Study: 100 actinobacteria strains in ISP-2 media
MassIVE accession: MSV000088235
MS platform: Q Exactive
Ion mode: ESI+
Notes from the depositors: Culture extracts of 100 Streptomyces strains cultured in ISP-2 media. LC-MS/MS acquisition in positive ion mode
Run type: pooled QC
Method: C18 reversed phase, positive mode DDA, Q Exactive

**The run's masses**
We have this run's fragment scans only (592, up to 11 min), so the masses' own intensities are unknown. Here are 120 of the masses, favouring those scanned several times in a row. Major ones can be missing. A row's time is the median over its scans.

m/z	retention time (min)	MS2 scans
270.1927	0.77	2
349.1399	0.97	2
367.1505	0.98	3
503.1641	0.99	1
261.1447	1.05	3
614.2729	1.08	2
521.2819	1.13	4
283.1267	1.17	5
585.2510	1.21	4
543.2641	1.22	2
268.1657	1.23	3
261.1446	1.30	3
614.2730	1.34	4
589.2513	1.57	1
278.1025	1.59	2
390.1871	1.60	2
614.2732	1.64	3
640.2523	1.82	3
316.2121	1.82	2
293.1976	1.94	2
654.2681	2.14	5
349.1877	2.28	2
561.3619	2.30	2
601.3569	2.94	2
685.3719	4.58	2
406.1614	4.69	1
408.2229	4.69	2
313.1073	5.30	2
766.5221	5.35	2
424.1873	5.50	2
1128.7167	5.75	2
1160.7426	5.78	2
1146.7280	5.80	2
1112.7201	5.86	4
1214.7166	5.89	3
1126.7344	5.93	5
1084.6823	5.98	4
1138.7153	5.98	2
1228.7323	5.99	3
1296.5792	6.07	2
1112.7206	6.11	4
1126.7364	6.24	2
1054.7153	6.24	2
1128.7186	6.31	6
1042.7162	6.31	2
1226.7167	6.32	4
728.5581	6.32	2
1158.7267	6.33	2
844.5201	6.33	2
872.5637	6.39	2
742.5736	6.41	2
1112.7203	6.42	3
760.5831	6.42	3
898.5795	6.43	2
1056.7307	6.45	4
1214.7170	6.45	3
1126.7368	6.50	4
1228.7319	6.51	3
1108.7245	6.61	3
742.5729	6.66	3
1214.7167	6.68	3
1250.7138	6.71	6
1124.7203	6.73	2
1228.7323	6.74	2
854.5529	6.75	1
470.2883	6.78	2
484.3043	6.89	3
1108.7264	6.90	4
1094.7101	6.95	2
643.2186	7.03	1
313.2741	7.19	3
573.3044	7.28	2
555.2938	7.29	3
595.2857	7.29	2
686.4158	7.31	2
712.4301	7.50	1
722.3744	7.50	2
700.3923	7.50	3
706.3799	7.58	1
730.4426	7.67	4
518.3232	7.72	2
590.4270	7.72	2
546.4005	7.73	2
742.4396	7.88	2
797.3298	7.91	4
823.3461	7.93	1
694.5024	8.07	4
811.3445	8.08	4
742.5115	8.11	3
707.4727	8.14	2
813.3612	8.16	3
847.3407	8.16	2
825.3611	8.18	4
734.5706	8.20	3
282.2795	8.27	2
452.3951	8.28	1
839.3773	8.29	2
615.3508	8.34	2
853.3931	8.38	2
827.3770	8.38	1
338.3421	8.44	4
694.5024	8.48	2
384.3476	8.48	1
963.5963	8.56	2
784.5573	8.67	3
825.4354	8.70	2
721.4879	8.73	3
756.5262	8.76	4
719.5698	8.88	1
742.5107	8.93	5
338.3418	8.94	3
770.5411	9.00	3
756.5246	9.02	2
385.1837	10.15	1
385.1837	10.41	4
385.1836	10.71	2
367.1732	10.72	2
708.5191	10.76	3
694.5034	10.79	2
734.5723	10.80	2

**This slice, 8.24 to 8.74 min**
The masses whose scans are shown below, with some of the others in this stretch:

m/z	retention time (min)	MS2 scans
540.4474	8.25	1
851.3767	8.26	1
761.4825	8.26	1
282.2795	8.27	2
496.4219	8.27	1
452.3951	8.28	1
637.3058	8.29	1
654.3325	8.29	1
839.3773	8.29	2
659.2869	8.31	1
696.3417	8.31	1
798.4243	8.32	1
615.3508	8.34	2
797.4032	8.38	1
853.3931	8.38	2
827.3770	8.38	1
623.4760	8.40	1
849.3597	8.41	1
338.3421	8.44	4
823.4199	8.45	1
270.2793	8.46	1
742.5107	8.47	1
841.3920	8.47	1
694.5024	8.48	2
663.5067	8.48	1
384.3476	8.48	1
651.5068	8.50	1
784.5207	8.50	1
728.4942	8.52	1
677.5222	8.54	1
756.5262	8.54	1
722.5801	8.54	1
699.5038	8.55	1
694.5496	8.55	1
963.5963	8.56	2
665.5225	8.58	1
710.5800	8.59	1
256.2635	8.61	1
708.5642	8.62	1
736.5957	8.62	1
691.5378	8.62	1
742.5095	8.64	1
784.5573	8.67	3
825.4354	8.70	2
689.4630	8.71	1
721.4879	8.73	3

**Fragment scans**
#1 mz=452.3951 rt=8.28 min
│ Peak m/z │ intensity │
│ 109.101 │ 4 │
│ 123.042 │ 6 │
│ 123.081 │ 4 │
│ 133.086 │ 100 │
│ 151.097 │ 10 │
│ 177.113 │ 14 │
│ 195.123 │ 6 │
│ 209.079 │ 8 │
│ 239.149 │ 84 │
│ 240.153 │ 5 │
Ion C24H54NO6+, likely [M+NH4]+ of C24H50O6; structure open. (p = 0.74). Likely class: Organooxygen compounds.
Fragment ions: m/z 151.097 C6H15O4+ | m/z 195.123 C8H19O5+ | m/z 239.149 C10H23O6+

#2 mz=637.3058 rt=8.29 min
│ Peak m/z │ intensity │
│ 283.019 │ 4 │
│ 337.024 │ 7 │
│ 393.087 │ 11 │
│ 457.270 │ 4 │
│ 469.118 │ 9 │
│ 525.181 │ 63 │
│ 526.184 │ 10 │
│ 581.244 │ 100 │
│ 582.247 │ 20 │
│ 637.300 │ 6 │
Best ion formula, uncertain: C33H51O8P2+. (p = 0.58).
Chance of each structure for C33H50O8P2 [M+H]+: 0.47 CC(C)(C)c1ccc(OP2(=O)OCC3(CO2)COP(=O)(Oc2ccc(C(C)(C)C)cc2C(C)(C)C)OC3)c(C(C)(C)C)c1 | 0.53 not listed
Fragment ions: m/z 337.024 C11H15O8P2+ | m/z 393.087 C15H23O8P2+ | m/z 469.118 C21H27O8P2+ (C12H24 lost) | m/z 525.181 C25H35O8P2+ (C8H16 lost) | m/z 581.244 C29H43O8P2+ (C4H8 lost) | m/z 637.300 C33H51O8P2+ precursor

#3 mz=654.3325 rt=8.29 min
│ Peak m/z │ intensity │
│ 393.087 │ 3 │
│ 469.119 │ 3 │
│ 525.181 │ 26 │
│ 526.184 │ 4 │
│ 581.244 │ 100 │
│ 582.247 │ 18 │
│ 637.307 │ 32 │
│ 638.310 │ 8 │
Best ion formula, uncertain: C33H54NO8P2+. The call may need more than this one scan. (p = 0.61).
Chance of each structure for C33H50O8P2 [M+NH4]+: 0.30 CC(C)(C)c1ccc(OP2(=O)OCC3(CO2)COP(=O)(Oc2ccc(C(C)(C)C)cc2C(C)(C)C)OC3)c(C(C)(C)C)c1 | 0.70 not listed
Fragment ions: m/z 525.181 C25H35O8P2+ (C8H19N lost) | m/z 581.244 C29H43O8P2+ (C4H11N lost) | m/z 637.307 C33H51O8P2+ (NH3 lost)

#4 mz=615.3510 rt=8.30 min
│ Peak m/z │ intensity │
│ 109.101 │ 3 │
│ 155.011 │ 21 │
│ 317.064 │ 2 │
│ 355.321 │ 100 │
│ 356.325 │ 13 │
Tentatively the lipid LPI 19:0 (C28H55O12P, [M+H]+). (p = 0.64).
Fragment ions: m/z 155.011 C3H8O5P+ | m/z 355.321 C22H43O3+

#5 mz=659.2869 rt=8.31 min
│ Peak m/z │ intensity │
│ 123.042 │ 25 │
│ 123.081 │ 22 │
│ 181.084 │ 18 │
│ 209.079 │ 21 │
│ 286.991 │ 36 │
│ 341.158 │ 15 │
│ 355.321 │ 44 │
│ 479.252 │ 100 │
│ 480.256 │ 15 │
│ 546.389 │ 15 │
Small ions: 123.081 C8H11O+.

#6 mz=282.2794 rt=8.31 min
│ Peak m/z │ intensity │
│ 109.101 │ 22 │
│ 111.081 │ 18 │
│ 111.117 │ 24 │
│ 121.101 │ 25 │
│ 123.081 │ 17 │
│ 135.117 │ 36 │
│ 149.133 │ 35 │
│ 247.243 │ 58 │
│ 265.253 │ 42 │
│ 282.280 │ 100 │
Tentatively the lipid FA 18:1 amide (C18H35NO, [M+H]+). (p = 0.52).
Fragment ions: m/z 109.101 C8H13+ (C10H23NO lost) | m/z 111.081 C7H11O+ (C11H25N lost) | m/z 111.117 C8H15+ (C10H21NO lost) | m/z 121.101 C9H13+ | m/z 123.081 C8H11O+ | m/z 135.117 C10H15+ | m/z 149.133 C11H17+ | m/z 247.243 C18H31+ (H2O + NH3 lost) | m/z 265.253 C18H33O+ (NH3 lost) | m/z 282.280 C18H36NO+ precursor

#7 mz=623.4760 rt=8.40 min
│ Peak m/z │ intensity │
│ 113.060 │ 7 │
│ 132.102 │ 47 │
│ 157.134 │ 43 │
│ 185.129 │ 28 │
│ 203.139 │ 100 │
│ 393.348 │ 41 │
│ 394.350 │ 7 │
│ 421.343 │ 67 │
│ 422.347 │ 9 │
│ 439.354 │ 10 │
Best ion formula, uncertain: C34H63N4O6+. (p = 0.59).
Fragment ions: m/z 113.060 C6H9O2+ | m/z 132.102 C6H14NO2+ | m/z 157.134 C8H17N2O+ | m/z 185.129 C9H17N2O2+ | m/z 203.139 C9H19N2O3+ | m/z 393.348 C24H45N2O2+ | m/z 421.343 C25H45N2O3+ | m/z 439.354 C25H47N2O4+ (C9H16N2O2 lost)

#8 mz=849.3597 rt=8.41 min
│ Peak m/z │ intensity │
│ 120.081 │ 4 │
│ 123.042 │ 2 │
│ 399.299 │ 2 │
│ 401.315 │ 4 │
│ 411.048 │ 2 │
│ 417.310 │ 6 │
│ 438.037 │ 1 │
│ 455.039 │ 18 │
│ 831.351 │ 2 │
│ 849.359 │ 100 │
Neutral losses: H2O to 831.351. Small ions: 120.081 C8H10N+. Possible markers: 120.081 (phenylalanine immonium).

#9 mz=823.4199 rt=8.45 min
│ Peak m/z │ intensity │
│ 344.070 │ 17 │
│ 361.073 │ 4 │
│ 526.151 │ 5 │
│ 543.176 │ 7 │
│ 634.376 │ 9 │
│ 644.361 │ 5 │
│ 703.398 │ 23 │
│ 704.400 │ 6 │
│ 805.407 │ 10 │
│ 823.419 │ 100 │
No confident match or formula.

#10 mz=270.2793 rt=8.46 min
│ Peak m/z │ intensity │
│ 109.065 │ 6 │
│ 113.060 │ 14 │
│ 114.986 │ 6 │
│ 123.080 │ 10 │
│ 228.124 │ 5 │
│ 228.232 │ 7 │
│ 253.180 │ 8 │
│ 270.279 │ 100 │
Ion formula C17H36NO+; adduct and structure open. A better scan would help confirm this.

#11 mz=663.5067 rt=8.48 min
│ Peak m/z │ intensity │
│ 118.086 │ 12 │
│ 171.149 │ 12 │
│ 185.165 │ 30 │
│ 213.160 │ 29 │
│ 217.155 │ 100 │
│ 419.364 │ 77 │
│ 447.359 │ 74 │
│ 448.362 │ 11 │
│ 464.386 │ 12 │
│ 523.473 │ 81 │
Small ions: 171.149 C9H19N2O+, 118.086 C5H12NO2+. Ranked ion formulas (unconfirmed): C37H67N4O6+, score 0.20.

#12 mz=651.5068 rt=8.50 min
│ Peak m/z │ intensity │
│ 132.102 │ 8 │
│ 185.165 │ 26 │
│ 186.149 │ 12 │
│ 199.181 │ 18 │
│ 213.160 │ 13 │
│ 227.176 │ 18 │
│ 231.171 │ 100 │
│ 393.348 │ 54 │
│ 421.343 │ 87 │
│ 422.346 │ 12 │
Best ion formula, uncertain: C36H67N4O6+. (p = 0.64).
Fragment ions: m/z 132.102 C6H14NO2+ | m/z 185.165 C10H21N2O+ | m/z 186.149 C10H20NO2+ | m/z 199.181 C11H23N2O+ | m/z 213.160 C11H21N2O2+ | m/z 227.176 C12H23N2O2+ | m/z 231.171 C11H23N2O3+ | m/z 393.348 C24H45N2O2+ | m/z 421.343 C25H45N2O3+

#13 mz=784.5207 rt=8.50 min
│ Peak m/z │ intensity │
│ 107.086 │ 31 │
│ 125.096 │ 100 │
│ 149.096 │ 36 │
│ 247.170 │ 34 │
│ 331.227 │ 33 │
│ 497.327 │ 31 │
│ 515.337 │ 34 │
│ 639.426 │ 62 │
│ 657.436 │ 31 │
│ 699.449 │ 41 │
Tentatively COC1CC(CC2CCC(C)C(C(C)C(=O)O)O2)OC2(OC(C)(C3CCC(C)(C4OC(C5OC(O)(COC(C)=O)C(C)CC5C)CC4C)O3)CC2C)C1C or a related isomer (C42H70O12, [M+NH4]+). (p = 0.51).
Chance of each structure for C42H70O12 [M+NH4]+: 0.20 COC1CC(CC2CCC(C)C(C(C)C(=O)O)O2)OC2(OC(C)(C3CCC(C)(C4OC(C5OC(O)(COC(C)=O)C(C)CC5C)CC4C)O3)CC2C)C1C | 0.80 not listed
Fragment ions: m/z 107.086 C8H11+ | m/z 125.096 C8H13O+ | m/z 149.096 C10H13O+ | m/z 247.170 C16H23O2+ | m/z 331.227 C21H31O3+ | m/z 639.426 C39H59O7+ | m/z 657.436 C39H61O8+ | m/z 699.449 C41H63O9+

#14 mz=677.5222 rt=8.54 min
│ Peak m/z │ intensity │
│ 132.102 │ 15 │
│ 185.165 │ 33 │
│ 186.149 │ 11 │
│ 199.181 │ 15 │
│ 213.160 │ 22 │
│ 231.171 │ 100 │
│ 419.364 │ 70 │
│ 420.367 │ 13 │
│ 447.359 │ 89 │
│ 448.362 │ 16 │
Small ions: 132.102 C6H14NO2+. Ranked ion formulas (unconfirmed): C38H69N4O6+, score 0.17.

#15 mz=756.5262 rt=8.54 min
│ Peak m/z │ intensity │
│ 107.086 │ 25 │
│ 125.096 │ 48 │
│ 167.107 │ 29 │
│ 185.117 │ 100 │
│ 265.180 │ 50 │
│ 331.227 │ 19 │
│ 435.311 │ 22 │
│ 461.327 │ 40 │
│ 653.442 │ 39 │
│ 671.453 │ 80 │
Ion C41H74NO11+, likely [M+NH4]+ of C41H70O11; structure open. (p = 0.96).
Chance of each structure for C41H70O11 [M+NH4]+: 0.06 COC(=O)C(C)C1OC(CC2CC(OC)C(C)C3(O2)OC(C)(C2CCC(C)(C4OC(C5OC(O)(CO)C(C)CC5C)CC4C)O2)CC3C)CCC1C (in silico) | 0.05 COC1CC(CC2CCC(C)C(C(C)C(=O)O)O2)OC2(OC(C)(C3CCC(C)(C4OC(C5OC(CO)(OC)C(C)CC5C)CC4C)O3)CC2C)C1C | 0.04 COCC1(O)OC(C2CC(C)C(C3(C)CCC(C4(C)CC(C)C5(OC(CC6CCC(C)C(C(C)C(=O)O)O6)CC(OC)C5C)O4)O3)O2)C(C)CC1C | 0.85 not listed
Fragment ions: m/z 107.086 C8H11+ | m/z 125.096 C8H13O+ | m/z 167.107 C10H15O2+ | m/z 185.117 C10H17O3+ | m/z 265.180 C16H25O3+ | m/z 331.227 C21H31O3+ | m/z 435.311 C26H43O5+ | m/z 461.327 C28H45O5+ | m/z 653.442 C40H61O7+ | m/z 671.453 C40H63O8+

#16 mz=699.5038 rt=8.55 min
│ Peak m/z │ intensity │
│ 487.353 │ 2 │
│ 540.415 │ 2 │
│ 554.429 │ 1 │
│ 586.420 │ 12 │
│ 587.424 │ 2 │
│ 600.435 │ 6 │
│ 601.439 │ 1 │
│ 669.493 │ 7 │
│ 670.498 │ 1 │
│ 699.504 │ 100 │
Best ion formula, uncertain: C38H68N4NaO6+. (p = 0.51).
Fragment ions: m/z 487.353 C29H47N2O4+ | m/z 540.415 C31H55N3NaO3+ (C7H13NO3 lost) | m/z 554.429 C32H57N3NaO3+ (C6H11NO3 lost) | m/z 586.420 C32H57N3NaO5+ (C6H11NO lost) | m/z 600.435 C33H59N3NaO5+ (C5H9NO lost) | m/z 669.493 C37H66N4NaO5+ (CH2O lost) | m/z 699.504 C38H68N4NaO6+ precursor

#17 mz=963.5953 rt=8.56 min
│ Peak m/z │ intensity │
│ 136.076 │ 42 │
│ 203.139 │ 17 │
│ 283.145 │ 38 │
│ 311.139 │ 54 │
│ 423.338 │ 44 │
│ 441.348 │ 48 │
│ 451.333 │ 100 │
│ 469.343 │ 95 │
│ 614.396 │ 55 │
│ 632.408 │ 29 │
Small ions: 136.076 C8H10NO+. Possible markers: 136.076 (tyrosine immonium).

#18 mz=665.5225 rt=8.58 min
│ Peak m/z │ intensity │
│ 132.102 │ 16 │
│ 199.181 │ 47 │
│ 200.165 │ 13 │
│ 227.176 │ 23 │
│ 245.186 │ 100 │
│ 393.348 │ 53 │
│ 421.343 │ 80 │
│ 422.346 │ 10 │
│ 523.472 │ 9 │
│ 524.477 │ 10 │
Ion C37H69N4O6+, likely [M+H]+ of C37H68N4O6; structure open. (p = 0.80). Likely class: Peptidomimetics.
Fragment ions: m/z 132.102 C6H14NO2+ | m/z 199.181 C11H23N2O+ | m/z 200.165 C11H22NO2+ | m/z 227.176 C12H23N2O2+ | m/z 245.186 C12H25N2O3+ | m/z 393.348 C24H45N2O2+ | m/z 421.343 C25H45N2O3+ | m/z 523.472 C33H63O4+ (C4H6N4O2 lost)

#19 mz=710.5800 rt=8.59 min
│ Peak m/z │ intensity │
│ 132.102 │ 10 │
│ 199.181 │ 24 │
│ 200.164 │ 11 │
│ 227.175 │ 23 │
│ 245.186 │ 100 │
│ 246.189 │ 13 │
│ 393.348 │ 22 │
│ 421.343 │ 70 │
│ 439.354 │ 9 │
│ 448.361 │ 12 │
Small ions: 132.102 C6H14NO2+.

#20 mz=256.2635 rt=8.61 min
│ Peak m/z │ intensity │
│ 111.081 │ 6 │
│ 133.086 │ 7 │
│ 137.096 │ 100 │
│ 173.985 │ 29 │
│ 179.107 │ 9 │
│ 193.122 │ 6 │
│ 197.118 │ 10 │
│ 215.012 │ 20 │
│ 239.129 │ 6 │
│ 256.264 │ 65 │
No confident match or formula.

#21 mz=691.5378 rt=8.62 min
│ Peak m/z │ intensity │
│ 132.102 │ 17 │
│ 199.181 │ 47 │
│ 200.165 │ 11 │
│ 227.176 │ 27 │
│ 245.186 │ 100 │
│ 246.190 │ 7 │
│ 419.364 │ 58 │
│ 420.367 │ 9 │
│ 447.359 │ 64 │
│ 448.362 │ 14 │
Best ion formula, uncertain: C39H71N4O6+. (p = 0.54).
Fragment ions: m/z 132.102 C6H14NO2+ | m/z 199.181 C11H23N2O+ | m/z 200.165 C11H22NO2+ | m/z 227.176 C12H23N2O2+ | m/z 245.186 C12H25N2O3+ | m/z 419.364 C26H47N2O2+ | m/z 447.359 C27H47N2O3+

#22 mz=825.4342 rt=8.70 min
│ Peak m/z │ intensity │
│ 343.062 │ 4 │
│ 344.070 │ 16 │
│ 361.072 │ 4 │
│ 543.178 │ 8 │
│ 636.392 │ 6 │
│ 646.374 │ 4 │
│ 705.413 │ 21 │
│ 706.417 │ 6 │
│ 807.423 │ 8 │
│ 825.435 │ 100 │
Neutral losses: H2O to 807.423.

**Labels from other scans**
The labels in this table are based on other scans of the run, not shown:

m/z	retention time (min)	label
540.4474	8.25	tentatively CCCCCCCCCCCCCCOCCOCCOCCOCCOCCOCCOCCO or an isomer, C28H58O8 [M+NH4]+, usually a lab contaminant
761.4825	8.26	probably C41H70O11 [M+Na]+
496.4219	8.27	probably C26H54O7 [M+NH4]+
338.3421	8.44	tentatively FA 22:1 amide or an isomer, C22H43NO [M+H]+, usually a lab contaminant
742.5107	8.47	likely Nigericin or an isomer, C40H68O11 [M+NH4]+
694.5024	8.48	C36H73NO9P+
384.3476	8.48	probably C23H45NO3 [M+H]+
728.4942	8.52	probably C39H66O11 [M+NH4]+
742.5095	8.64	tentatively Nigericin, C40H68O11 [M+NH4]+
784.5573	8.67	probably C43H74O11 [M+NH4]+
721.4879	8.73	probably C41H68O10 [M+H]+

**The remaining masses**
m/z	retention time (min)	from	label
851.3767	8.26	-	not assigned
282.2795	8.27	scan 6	tentatively FA 18:1 amide, C18H35NO [M+H]+, usually a lab contaminant
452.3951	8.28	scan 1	probably C24H50O6 [M+NH4]+
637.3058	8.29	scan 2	tentatively C33H51O8P2+
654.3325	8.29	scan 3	tentatively C33H54NO8P2+
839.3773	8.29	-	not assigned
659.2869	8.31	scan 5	not assigned
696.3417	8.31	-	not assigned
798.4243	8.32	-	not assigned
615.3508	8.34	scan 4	tentatively LPI 19:0, C28H55O12P [M+H]+
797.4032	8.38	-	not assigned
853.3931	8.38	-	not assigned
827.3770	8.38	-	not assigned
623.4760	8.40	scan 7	tentatively C34H63N4O6+
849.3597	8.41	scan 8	not assigned
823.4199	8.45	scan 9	not assigned
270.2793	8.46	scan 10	probably C17H36NO+
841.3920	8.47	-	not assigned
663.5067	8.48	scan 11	not assigned
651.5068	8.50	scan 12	tentatively C36H67N4O6+
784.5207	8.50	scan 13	tentatively COC1CC(CC2CCC(C)C(C(C)C(=O)O)O2)OC2(OC(C)(C3CCC(C)(C4OC(C5OC(O)(COC(C)=O)C(C)CC5C)CC4C)O3)CC2C)C1C or an isomer, C42H70O12 [M+NH4]+
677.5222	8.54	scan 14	not assigned
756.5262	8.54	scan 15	probably C41H70O11 [M+NH4]+
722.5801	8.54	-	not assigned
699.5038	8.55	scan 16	tentatively C38H68N4NaO6+
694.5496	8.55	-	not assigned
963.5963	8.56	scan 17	not assigned
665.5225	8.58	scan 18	probably C37H68N4O6 [M+H]+
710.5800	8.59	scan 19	not assigned
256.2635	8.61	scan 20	not assigned
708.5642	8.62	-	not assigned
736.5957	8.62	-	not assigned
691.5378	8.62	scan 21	tentatively C39H71N4O6+
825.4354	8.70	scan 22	not assigned
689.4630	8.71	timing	probably [M+H-2H2O]+ of the molecule that gives 742.5095 (tentatively Nigericin)

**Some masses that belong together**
- At 8.64 min, 2 masses probably come from one molecule, tentatively Nigericin (C40H68O11): 742.5095 [M+NH4]+ and 689.4630 [M+H-2H2O]+.